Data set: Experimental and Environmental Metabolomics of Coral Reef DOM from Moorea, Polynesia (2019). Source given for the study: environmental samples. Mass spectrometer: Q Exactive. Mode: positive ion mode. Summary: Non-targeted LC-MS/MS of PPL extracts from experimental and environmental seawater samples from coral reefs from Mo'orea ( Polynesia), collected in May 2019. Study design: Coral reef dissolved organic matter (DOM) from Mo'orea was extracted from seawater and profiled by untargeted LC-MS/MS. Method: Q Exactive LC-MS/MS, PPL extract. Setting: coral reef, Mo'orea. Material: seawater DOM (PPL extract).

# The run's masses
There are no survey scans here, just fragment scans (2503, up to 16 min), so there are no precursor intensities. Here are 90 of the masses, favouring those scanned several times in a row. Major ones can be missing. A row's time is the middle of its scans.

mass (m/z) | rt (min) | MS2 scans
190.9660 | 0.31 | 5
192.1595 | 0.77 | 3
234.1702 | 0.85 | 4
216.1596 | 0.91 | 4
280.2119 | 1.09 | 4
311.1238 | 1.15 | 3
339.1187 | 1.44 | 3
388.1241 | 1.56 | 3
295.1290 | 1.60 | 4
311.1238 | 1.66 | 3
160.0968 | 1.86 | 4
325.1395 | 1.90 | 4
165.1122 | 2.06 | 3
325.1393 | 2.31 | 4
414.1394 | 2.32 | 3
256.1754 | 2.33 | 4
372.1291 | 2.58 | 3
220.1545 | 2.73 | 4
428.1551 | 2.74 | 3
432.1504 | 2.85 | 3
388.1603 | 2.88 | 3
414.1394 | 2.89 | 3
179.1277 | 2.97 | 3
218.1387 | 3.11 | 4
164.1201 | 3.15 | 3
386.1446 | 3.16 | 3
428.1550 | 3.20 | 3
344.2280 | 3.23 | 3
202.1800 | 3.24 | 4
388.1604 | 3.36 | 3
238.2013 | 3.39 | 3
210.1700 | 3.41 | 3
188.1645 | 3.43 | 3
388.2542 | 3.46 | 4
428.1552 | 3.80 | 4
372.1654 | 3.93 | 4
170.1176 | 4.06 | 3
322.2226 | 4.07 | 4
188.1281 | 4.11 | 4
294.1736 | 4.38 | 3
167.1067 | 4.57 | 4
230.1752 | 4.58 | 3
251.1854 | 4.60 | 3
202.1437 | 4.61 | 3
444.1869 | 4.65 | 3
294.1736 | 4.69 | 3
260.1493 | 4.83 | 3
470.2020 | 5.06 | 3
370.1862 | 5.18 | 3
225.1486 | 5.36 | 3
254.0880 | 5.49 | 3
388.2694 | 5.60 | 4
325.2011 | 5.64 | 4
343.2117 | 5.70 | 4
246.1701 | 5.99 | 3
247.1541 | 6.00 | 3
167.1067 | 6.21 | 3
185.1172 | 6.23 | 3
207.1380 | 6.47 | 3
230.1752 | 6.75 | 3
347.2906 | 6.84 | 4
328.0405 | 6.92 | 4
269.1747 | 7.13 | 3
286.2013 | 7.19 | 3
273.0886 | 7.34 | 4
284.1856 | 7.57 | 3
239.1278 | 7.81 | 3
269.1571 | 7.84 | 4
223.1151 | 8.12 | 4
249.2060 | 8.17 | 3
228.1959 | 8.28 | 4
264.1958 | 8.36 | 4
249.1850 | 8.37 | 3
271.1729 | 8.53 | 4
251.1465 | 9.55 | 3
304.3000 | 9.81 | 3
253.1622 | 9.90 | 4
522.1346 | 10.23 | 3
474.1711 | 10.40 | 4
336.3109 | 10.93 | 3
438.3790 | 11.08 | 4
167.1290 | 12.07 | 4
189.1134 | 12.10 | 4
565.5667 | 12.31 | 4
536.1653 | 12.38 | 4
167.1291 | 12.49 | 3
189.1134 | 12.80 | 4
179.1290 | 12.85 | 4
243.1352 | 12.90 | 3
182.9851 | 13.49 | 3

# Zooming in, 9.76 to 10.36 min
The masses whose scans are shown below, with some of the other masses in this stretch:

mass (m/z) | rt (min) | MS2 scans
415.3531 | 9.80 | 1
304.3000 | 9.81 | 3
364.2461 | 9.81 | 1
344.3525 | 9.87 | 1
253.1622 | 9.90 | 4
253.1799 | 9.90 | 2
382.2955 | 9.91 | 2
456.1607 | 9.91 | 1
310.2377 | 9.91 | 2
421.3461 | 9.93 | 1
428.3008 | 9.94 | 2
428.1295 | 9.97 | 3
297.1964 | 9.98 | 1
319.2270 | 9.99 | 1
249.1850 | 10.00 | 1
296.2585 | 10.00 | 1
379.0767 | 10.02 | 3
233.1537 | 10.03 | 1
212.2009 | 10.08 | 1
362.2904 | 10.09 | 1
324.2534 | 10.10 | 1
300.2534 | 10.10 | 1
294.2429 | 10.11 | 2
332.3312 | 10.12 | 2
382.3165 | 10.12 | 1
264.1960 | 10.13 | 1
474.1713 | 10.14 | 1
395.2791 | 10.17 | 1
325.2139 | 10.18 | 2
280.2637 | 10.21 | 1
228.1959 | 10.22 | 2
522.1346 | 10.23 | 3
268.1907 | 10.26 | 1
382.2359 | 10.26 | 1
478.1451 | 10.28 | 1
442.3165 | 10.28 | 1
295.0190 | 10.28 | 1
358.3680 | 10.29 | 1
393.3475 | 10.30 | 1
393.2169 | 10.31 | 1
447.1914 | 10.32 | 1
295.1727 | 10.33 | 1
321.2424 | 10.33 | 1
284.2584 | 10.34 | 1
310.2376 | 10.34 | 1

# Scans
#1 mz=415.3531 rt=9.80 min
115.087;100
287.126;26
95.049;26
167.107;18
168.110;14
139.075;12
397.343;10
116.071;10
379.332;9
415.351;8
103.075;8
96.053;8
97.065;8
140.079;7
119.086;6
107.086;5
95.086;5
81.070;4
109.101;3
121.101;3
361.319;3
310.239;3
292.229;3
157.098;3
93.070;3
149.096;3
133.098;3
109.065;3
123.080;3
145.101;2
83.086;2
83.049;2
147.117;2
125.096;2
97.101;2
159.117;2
C23H47N2O4+; most likely C23H46N2O4 as [M+H]+. No structure assigned.
Annotated peaks:
415.351: C23H47N2O4+ (precursor)
397.343: C23H45N2O3+ (H2O lost)
379.332: C23H43N2O2+ (2 H2O lost)
167.107: C10H15O2+
139.075: C8H11O2+
119.086: C9H11+
116.071: C5H10NO2+
115.087: C5H11N2O+
107.086: C8H11+
103.075: C5H11O2+
97.065: C6H9O+
95.086: C7H11+
95.049: C6H7O+

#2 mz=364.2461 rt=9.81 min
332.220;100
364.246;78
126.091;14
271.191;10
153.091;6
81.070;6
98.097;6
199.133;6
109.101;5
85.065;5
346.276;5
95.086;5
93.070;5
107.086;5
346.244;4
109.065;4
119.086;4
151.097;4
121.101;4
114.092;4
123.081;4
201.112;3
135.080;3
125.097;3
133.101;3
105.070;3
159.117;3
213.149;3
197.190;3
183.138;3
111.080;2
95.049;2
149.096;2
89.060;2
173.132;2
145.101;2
Neutral losses: CH4O to 332.220. Fragments with one fitting formula: 126.091 C7H12NO+, 109.101 C8H13+, 98.097 C6H12N+, 95.086 C7H11+, 93.070 C7H9+, 85.065 C5H9O+, 81.070 C6H9+. Candidate ion formulas, none certain: C19H35NNaO4+ 0.09. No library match.

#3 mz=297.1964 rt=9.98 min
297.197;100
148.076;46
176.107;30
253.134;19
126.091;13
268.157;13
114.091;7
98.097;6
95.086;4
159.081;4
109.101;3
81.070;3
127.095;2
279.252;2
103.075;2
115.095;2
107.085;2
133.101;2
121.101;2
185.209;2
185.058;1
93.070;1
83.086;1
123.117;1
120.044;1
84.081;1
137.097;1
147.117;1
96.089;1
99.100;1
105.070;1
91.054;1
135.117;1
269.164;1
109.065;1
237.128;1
C19H25N2O+; most likely C19H24N2O as [M+H]+. No structure assigned. Likely class: Benzene and substituted derivatives.
Annotated peaks:
297.197: C19H25N2O+ (precursor)
268.157: C17H20N2O+•
253.134: C16H17N2O+ (C3H8 lost)
176.107: C11H14NO+
159.081: C11H11O+
148.076: C9H10NO+
126.091: C7H12NO+
114.091: C6H12NO+
109.101: C8H13+
107.085: C8H11+
98.097: C6H12N+
95.086: C7H11+
81.070: C6H9+

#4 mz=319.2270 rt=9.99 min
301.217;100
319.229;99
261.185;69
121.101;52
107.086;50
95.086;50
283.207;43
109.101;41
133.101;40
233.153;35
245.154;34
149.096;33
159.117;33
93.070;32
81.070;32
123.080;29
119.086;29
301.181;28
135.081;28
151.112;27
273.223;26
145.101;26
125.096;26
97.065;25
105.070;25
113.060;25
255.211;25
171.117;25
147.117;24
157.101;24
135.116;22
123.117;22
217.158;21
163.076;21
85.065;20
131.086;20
Level 3: related to the [M+H]+ ion of 6-Oxocativic acid, CC1=CC(=O)C2C(C)(C)CCCC2(C)C1CCC(C)CC(=O)O, with -H2 (-2.0157 Da). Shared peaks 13, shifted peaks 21. Ion C20H31O3+, neutral C20H30O3. Treat the relationship as a lead only.
Annotated peaks:
319.229: C20H31O3+ (precursor)
301.217: C20H29O2+ (H2O lost)
255.211: C19H27+ (CH2O2 + H2O lost)
245.154: C16H21O2+ (C4H10O lost)
171.117: C13H15+
159.117: C12H15+
157.101: C12H13+
151.112: C10H15O+
149.096: C10H13O+
147.117: C11H15+
145.101: C11H13+
135.116: C10H15+
135.081: C9H11O+
133.101: C10H13+
131.086: C10H11+
123.117: C9H15+
123.080: C8H11O+
121.101: C9H13+
119.086: C9H11+
109.101: C8H13+
107.086: C8H11+
105.070: C8H9+
97.065: C6H9O+
95.086: C7H11+
93.070: C7H9+
81.070: C6H9+

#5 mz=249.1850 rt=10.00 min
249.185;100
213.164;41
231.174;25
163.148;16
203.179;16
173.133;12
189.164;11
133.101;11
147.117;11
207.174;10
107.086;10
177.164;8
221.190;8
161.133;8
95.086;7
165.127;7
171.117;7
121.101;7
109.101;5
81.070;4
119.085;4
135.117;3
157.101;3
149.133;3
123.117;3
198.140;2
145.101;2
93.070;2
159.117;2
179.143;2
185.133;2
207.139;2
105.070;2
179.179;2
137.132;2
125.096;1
The ion is C16H25O2+.
Annotated peaks:
249.185: C16H25O2+ (precursor)
231.174: C16H23O+ (H2O lost)
221.190: C15H25O+ (CO lost)
213.164: C16H21+ (2 H2O lost)
207.174: C14H23O+ (C2H2O lost)
203.179: C15H23+ (CH2O2 lost)
189.164: C14H21+ (C2H4O2 lost)
185.133: C14H17+
179.179: C13H23+ (C3H2O2 lost)
179.143: C12H19O+ (C4H6O lost)
177.164: C13H21+ (C3H4O2 lost)
173.133: C13H17+ (C3H8O2 lost)
171.117: C13H15+
165.127: C11H17O+ (C5H8O lost)
163.148: C12H19+ (C4H6O2 lost)
161.133: C12H17+ (C4H8O2 lost)
159.117: C12H15+ (C4H10O2 lost)
149.133: C11H17+
147.117: C11H15+
145.101: C11H13+
135.117: C10H15+
133.101: C10H13+
123.117: C9H15+
121.101: C9H13+
119.085: C9H11+
109.101: C8H13+
107.086: C8H11+
105.070: C8H9+
95.086: C7H11+
93.070: C7H9+
81.070: C6H9+

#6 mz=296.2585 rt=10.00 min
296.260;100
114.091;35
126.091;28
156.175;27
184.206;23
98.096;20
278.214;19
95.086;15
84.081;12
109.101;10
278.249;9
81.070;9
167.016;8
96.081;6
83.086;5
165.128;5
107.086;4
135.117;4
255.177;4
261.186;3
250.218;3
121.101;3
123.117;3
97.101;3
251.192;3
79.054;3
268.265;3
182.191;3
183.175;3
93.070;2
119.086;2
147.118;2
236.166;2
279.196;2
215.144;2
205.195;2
The ion is C18H34NO2+.
Annotated peaks:
296.260: C18H34NO2+ (precursor)
205.195: C15H25+ (C3H9NO2 lost)
184.206: C12H26N+
183.175: C12H23O+
182.191: C12H24N+
165.128: C11H17O+
156.175: C10H22N+
147.118: C11H15+
135.117: C10H15+
126.091: C7H12NO+
123.117: C9H15+
121.101: C9H13+
119.086: C9H11+
114.091: C6H12NO+
109.101: C8H13+
107.086: C8H11+
98.096: C6H12N+
97.101: C7H13+
96.081: C6H10N+
95.086: C7H11+
93.070: C7H9+
84.081: C5H10N+
83.086: C6H11+
81.070: C6H9+
79.054: C6H7+

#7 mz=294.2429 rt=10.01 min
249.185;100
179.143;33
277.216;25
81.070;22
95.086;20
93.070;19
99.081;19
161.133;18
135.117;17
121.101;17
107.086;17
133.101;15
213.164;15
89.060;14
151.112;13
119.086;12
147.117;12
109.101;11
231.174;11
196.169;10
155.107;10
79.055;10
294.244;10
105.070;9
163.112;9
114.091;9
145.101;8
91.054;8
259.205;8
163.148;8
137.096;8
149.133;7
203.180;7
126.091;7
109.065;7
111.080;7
The ion is C18H32NO2+.
Annotated peaks:
294.244: C18H32NO2+ (precursor)
277.216: C18H29O2+ (NH3 lost)
249.185: C16H25O2+ (C2H7N lost)
231.174: C16H23O+
213.164: C16H21+
203.180: C15H23+ (C3H9NO2 lost)
196.169: C12H22NO+ (C6H10O lost)
179.143: C12H19O+
163.148: C12H19+
163.112: C11H15O+
161.133: C12H17+
155.107: C9H15O2+
151.112: C10H15O+
149.133: C11H17+
147.117: C11H15+
145.101: C11H13+
137.096: C9H13O+
135.117: C10H15+
133.101: C10H13+
126.091: C7H12NO+
121.101: C9H13+
119.086: C9H11+
114.091: C6H12NO+
111.080: C7H11O+
109.101: C8H13+
109.065: C7H9O+
107.086: C8H11+
105.070: C8H9+
99.081: C6H11O+
95.086: C7H11+
93.070: C7H9+
91.054: C7H7+
81.070: C6H9+
79.055: C6H7+

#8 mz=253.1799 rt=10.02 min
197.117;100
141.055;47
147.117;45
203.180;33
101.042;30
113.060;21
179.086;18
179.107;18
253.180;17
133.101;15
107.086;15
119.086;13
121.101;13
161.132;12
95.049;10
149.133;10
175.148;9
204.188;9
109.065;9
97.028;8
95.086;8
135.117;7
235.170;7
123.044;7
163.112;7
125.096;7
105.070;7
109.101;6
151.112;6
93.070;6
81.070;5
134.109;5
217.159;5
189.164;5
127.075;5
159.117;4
C15H25O3+; most likely C15H24O3 as [M+H]+. No structure assigned.
Annotated peaks:
253.180: C15H25O3+ (precursor)
235.170: C15H23O2+ (H2O lost)
217.159: C15H21O+ (2 H2O lost)
197.117: C11H17O3+ (C4H8 lost)
189.164: C14H21+ (CH2O2 + H2O lost)
179.107: C11H15O2+ (C4H10O lost)
175.148: C13H19+ (C2H6O3 lost)
163.112: C11H15O+ (C4H10O2 lost)
161.132: C12H17+ (C3H8O3 lost)
159.117: C12H15+
151.112: C10H15O+
149.133: C11H17+
147.117: C11H15+
141.055: C7H9O3+
135.117: C10H15+
133.101: C10H13+
127.075: C7H11O2+
125.096: C8H13O+
123.044: C7H7O2+
121.101: C9H13+
119.086: C9H11+
113.060: C6H9O2+
109.101: C8H13+
109.065: C7H9O+
107.086: C8H11+
105.070: C8H9+
97.028: C5H5O2+
95.086: C7H11+
95.049: C6H7O+
93.070: C7H9+
81.070: C6H9+

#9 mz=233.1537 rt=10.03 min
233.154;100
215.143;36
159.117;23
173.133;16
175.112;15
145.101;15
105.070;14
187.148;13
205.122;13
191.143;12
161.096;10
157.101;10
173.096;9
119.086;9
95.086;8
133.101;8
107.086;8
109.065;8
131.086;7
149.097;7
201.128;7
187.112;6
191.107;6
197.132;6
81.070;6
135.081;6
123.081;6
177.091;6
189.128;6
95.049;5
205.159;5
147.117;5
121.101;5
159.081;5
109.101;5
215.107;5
The ion is C15H21O2+.
Annotated peaks:
233.154: C15H21O2+ (precursor)
215.143: C15H19O+ (H2O lost)
205.159: C14H21O+ (CO lost)
205.122: C13H17O2+ (C2H4 lost)
201.128: C14H17O+ (CH4O lost)
197.132: C15H17+ (2 H2O lost)
191.143: C13H19O+ (C2H2O lost)
191.107: C12H15O2+ (C3H6 lost)
189.128: C13H17O+ (C2H4O lost)
187.148: C14H19+ (CH2O2 lost)
187.112: C13H15O+ (C2H6O lost)
177.091: C11H13O2+ (C4H8 lost)
175.112: C12H15O+ (C3H6O lost)
173.133: C13H17+ (C2H4O2 lost)
173.096: C12H13O+ (C3H8O lost)
161.096: C11H13O+ (C4H8O lost)
159.117: C12H15+ (C3H6O2 lost)
159.081: C11H11O+ (C4H10O lost)
157.101: C12H13+ (C3H8O2 lost)
149.097: C10H13O+ (C5H8O lost)
147.117: C11H15+ (C4H6O2 lost)
145.101: C11H13+ (C4H8O2 lost)
135.081: C9H11O+ (C6H10O lost)
133.101: C10H13+
131.086: C10H11+
123.081: C8H11O+
121.101: C9H13+
119.086: C9H11+
109.101: C8H13+
109.065: C7H9O+
107.086: C8H11+
105.070: C8H9+
95.086: C7H11+
95.049: C6H7O+
81.070: C6H9+

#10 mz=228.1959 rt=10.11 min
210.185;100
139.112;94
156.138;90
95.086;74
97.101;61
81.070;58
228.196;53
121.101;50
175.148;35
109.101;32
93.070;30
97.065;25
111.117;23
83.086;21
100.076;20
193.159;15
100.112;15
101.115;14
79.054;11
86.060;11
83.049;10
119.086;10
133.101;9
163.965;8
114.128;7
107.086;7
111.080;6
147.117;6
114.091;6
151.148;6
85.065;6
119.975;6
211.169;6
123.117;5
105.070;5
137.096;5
The ion is C13H26NO2+.
Annotated peaks:
228.196: C13H26NO2+ (precursor)
211.169: C13H23O2+ (NH3 lost)
210.185: C13H24NO+ (H2O lost)
193.159: C13H21O+ (H2O + NH3 lost)
175.148: C13H19+ (2 H2O + NH3 lost)
156.138: C9H18NO+ (C4H8O lost)
151.148: C11H19+ (C2H7NO2 lost)
147.117: C11H15+
139.112: C9H15O+ (C4H11NO lost)
133.101: C10H13+
123.117: C9H15+
121.101: C9H13+
119.086: C9H11+
114.128: C7H16N+
114.091: C6H12NO+
111.117: C8H15+
111.080: C7H11O+
109.101: C8H13+
107.086: C8H11+
105.070: C8H9+
100.112: C6H14N+
100.076: C5H10NO+
97.101: C7H13+
97.065: C6H9O+
95.086: C7H11+
93.070: C7H9+
86.060: C4H8NO+
85.065: C5H9O+
83.086: C6H11+
83.049: C5H7O+
81.070: C6H9+
79.054: C6H7+

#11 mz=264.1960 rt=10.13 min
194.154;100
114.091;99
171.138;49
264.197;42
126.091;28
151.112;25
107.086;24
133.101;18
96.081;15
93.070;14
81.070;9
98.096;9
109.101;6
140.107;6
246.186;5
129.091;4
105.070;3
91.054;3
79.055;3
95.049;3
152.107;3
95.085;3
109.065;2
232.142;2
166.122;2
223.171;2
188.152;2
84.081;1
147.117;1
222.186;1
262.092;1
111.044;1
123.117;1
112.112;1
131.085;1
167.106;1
The ion is C16H26NO2+.
Annotated peaks:
264.197: C16H26NO2+ (precursor)
246.186: C16H24NO+ (H2O lost)
194.154: C12H20NO+ (C4H6O lost)
171.138: C10H19O2+ (C6H7N lost)
151.112: C10H15O+
140.107: C8H14NO+
133.101: C10H13+
129.091: C7H13O2+
126.091: C7H12NO+
114.091: C6H12NO+
109.101: C8H13+
107.086: C8H11+
98.096: C6H12N+
96.081: C6H10N+
93.070: C7H9+
81.070: C6H9+

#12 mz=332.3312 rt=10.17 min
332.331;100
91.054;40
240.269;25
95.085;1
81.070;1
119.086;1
The ion is C23H42N+. Likely class: Benzene and substituted derivatives.
Annotated peaks:
332.331: C23H42N+ (precursor)
240.269: C16H34N+ (C7H8 lost)
91.054: C7H7+

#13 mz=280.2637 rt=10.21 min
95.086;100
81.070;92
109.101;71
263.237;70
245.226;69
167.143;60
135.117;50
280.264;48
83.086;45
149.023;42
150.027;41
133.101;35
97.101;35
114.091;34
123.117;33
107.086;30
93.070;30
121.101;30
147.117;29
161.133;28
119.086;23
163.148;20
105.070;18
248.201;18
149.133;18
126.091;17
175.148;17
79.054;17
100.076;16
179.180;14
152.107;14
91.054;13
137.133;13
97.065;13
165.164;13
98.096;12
The ion is C18H34NO+.
Annotated peaks:
280.264: C18H34NO+ (precursor)
263.237: C18H31O+ (NH3 lost)
245.226: C18H29+ (H2O + NH3 lost)
179.180: C13H23+
167.143: C11H19O+
165.164: C12H21+
163.148: C12H19+
152.107: C9H14NO+
149.133: C11H17+
147.117: C11H15+
137.133: C10H17+
135.117: C10H15+
133.101: C10H13+
126.091: C7H12NO+
123.117: C9H15+
121.101: C9H13+
119.086: C9H11+
114.091: C6H12NO+
109.101: C8H13+
107.086: C8H11+
105.070: C8H9+
100.076: C5H10NO+
98.096: C6H12N+
97.101: C7H13+
97.065: C6H9O+
95.086: C7H11+
93.070: C7H9+
91.054: C7H7+
83.086: C6H11+
81.070: C6H9+
79.054: C6H7+

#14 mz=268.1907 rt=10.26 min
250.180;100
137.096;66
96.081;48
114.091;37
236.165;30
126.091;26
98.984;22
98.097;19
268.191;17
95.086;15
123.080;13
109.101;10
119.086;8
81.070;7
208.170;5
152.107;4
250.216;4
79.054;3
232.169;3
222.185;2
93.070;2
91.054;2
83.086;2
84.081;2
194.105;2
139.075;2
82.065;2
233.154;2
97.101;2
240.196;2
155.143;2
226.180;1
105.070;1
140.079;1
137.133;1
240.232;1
The ion is C15H26NO3+.
Annotated peaks:
268.191: C15H26NO3+ (precursor)
250.180: C15H24NO2+ (H2O lost)
236.165: C14H22NO2+ (CH4O lost)
208.170: C13H22NO+ (C2H4O2 lost)
137.096: C9H13O+
126.091: C7H12NO+
123.080: C8H11O+
119.086: C9H11+
114.091: C6H12NO+
109.101: C8H13+
98.097: C6H12N+
96.081: C6H10N+
95.086: C7H11+
81.070: C6H9+
Chance of each structure for C15H25NO3 [M+H]+:
2-[1-[(2-oxoazepan-1-yl)methyl]cyclohexyl]acetic acid, O=C(O)CC1(CN2CCCCCC2=O)CCCCC1 (24%)
not listed (76%)

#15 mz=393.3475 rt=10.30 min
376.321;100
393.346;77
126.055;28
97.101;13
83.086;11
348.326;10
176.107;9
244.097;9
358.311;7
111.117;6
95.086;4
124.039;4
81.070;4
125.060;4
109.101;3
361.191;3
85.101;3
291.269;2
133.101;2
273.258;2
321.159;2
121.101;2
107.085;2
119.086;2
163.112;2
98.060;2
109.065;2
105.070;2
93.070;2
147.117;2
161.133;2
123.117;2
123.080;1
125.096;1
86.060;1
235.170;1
The ion is C24H45N2O2+.
Annotated peaks:
393.346: C24H45N2O2+ (precursor)
376.321: C24H42NO2+ (NH3 lost)
358.311: C24H40NO+ (H2O + NH3 lost)
348.326: C23H42NO+ (CH3NO lost)
176.107: C11H14NO+
126.055: C6H8NO2+
124.039: C6H6NO2+
111.117: C8H15+
97.101: C7H13+
95.086: C7H11+
83.086: C6H11+

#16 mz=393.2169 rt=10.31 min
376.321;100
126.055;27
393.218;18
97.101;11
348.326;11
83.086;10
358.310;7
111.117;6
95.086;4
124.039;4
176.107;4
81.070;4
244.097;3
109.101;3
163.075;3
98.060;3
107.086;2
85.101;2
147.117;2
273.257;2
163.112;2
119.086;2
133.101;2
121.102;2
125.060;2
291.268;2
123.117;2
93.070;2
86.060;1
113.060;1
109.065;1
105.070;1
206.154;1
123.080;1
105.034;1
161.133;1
Fragments with one fitting formula: 126.055 C6H8NO2+, 111.117 C8H15+, 97.101 C7H13+, 83.086 C6H11+. Formula: undetermined. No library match.

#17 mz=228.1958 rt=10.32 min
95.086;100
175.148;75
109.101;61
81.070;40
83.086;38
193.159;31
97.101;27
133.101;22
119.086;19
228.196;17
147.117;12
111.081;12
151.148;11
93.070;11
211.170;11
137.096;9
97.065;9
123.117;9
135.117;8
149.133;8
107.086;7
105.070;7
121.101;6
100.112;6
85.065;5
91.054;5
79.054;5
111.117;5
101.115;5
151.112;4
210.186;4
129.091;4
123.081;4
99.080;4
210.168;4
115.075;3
The ion is C13H26NO2+. Likely class: Fatty Acyls.
Annotated peaks:
228.196: C13H26NO2+ (precursor)
211.170: C13H23O2+ (NH3 lost)
210.186: C13H24NO+ (H2O lost)
193.159: C13H21O+ (H2O + NH3 lost)
175.148: C13H19+ (2 H2O + NH3 lost)
151.148: C11H19+ (C2H7NO2 lost)
151.112: C10H15O+
149.133: C11H17+
147.117: C11H15+
135.117: C10H15+
133.101: C10H13+
123.117: C9H15+
121.101: C9H13+
119.086: C9H11+
111.117: C8H15+
111.081: C7H11O+
109.101: C8H13+
107.086: C8H11+
105.070: C8H9+
100.112: C6H14N+
97.101: C7H13+
97.065: C6H9O+
95.086: C7H11+
93.070: C7H9+
91.054: C7H7+
85.065: C5H9O+
83.086: C6H11+
81.070: C6H9+
79.054: C6H7+

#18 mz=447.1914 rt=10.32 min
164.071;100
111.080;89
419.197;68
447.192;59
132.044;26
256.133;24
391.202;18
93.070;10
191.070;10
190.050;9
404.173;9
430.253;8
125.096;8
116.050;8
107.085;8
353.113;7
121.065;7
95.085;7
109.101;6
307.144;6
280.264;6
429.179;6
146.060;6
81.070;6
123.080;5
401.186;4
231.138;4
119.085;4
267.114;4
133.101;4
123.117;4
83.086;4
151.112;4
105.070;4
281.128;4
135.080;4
C26H27N2O5+; most likely C26H26N2O5 as [M+H]+. No structure assigned.
Annotated peaks:
447.192: C26H27N2O5+ (precursor)
419.197: C25H27N2O4+ (CO lost)
401.186: C25H25N2O3+ (CH2O2 lost)
391.202: C24H27N2O3+ (C2O2 lost)
353.113: C19H17N2O5+ (C7H10 lost)
307.144: C19H19N2O2+
256.133: C16H18NO2+
191.070: C11H11O3+
190.050: C10H8NO3+
164.071: C9H10NO2+
146.060: C9H8NO+
132.044: C8H6NO+
125.096: C8H13O+
123.080: C8H11O+
121.065: C8H9O+
116.050: C8H6N+
111.080: C7H11O+
109.101: C8H13+
107.085: C8H11+
95.085: C7H11+
93.070: C7H9+
81.070: C6H9+

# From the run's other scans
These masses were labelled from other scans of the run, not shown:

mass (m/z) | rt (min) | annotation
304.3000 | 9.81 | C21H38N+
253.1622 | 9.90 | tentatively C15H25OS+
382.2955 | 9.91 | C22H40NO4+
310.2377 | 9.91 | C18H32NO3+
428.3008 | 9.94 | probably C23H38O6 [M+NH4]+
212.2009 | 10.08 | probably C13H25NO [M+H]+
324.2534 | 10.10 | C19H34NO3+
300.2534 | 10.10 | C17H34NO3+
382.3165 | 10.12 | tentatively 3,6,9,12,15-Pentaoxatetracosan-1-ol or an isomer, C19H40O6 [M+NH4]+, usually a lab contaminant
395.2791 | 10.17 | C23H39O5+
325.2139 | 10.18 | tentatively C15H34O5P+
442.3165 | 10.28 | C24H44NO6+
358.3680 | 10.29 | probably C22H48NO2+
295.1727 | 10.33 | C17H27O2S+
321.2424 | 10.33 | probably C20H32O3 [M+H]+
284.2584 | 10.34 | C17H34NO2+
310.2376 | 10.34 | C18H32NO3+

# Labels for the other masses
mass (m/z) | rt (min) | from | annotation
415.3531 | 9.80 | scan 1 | probably C23H46N2O4 [M+H]+
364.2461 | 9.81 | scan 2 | no label
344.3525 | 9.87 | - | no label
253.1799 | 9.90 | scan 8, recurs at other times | probably C15H24O3 [M+H]+ (perhaps background, or a peak's tail)
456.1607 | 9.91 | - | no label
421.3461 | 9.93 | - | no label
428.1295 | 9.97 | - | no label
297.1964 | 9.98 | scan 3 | probably C19H24N2O [M+H]+
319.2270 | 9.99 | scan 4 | probably C20H30O3 [M+H]+
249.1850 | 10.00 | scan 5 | C16H25O2+
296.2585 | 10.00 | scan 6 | C18H34NO2+
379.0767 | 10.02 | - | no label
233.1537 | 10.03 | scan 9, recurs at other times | C15H21O2+ (perhaps background, or a peak's tail)
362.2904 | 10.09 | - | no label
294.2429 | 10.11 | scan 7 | C18H32NO2+
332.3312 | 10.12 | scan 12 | C23H42N+
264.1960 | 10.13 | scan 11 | C16H26NO2+
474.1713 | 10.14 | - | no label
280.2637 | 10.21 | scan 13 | C18H34NO+
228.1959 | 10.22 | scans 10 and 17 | C13H26NO2+
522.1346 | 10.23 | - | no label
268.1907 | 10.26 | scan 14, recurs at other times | C15H26NO3+ (perhaps background, or a peak's tail)
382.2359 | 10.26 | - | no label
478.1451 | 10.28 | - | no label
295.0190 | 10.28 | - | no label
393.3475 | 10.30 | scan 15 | C24H45N2O2+
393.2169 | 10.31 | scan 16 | no label
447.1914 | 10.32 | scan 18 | probably C26H26N2O5 [M+H]+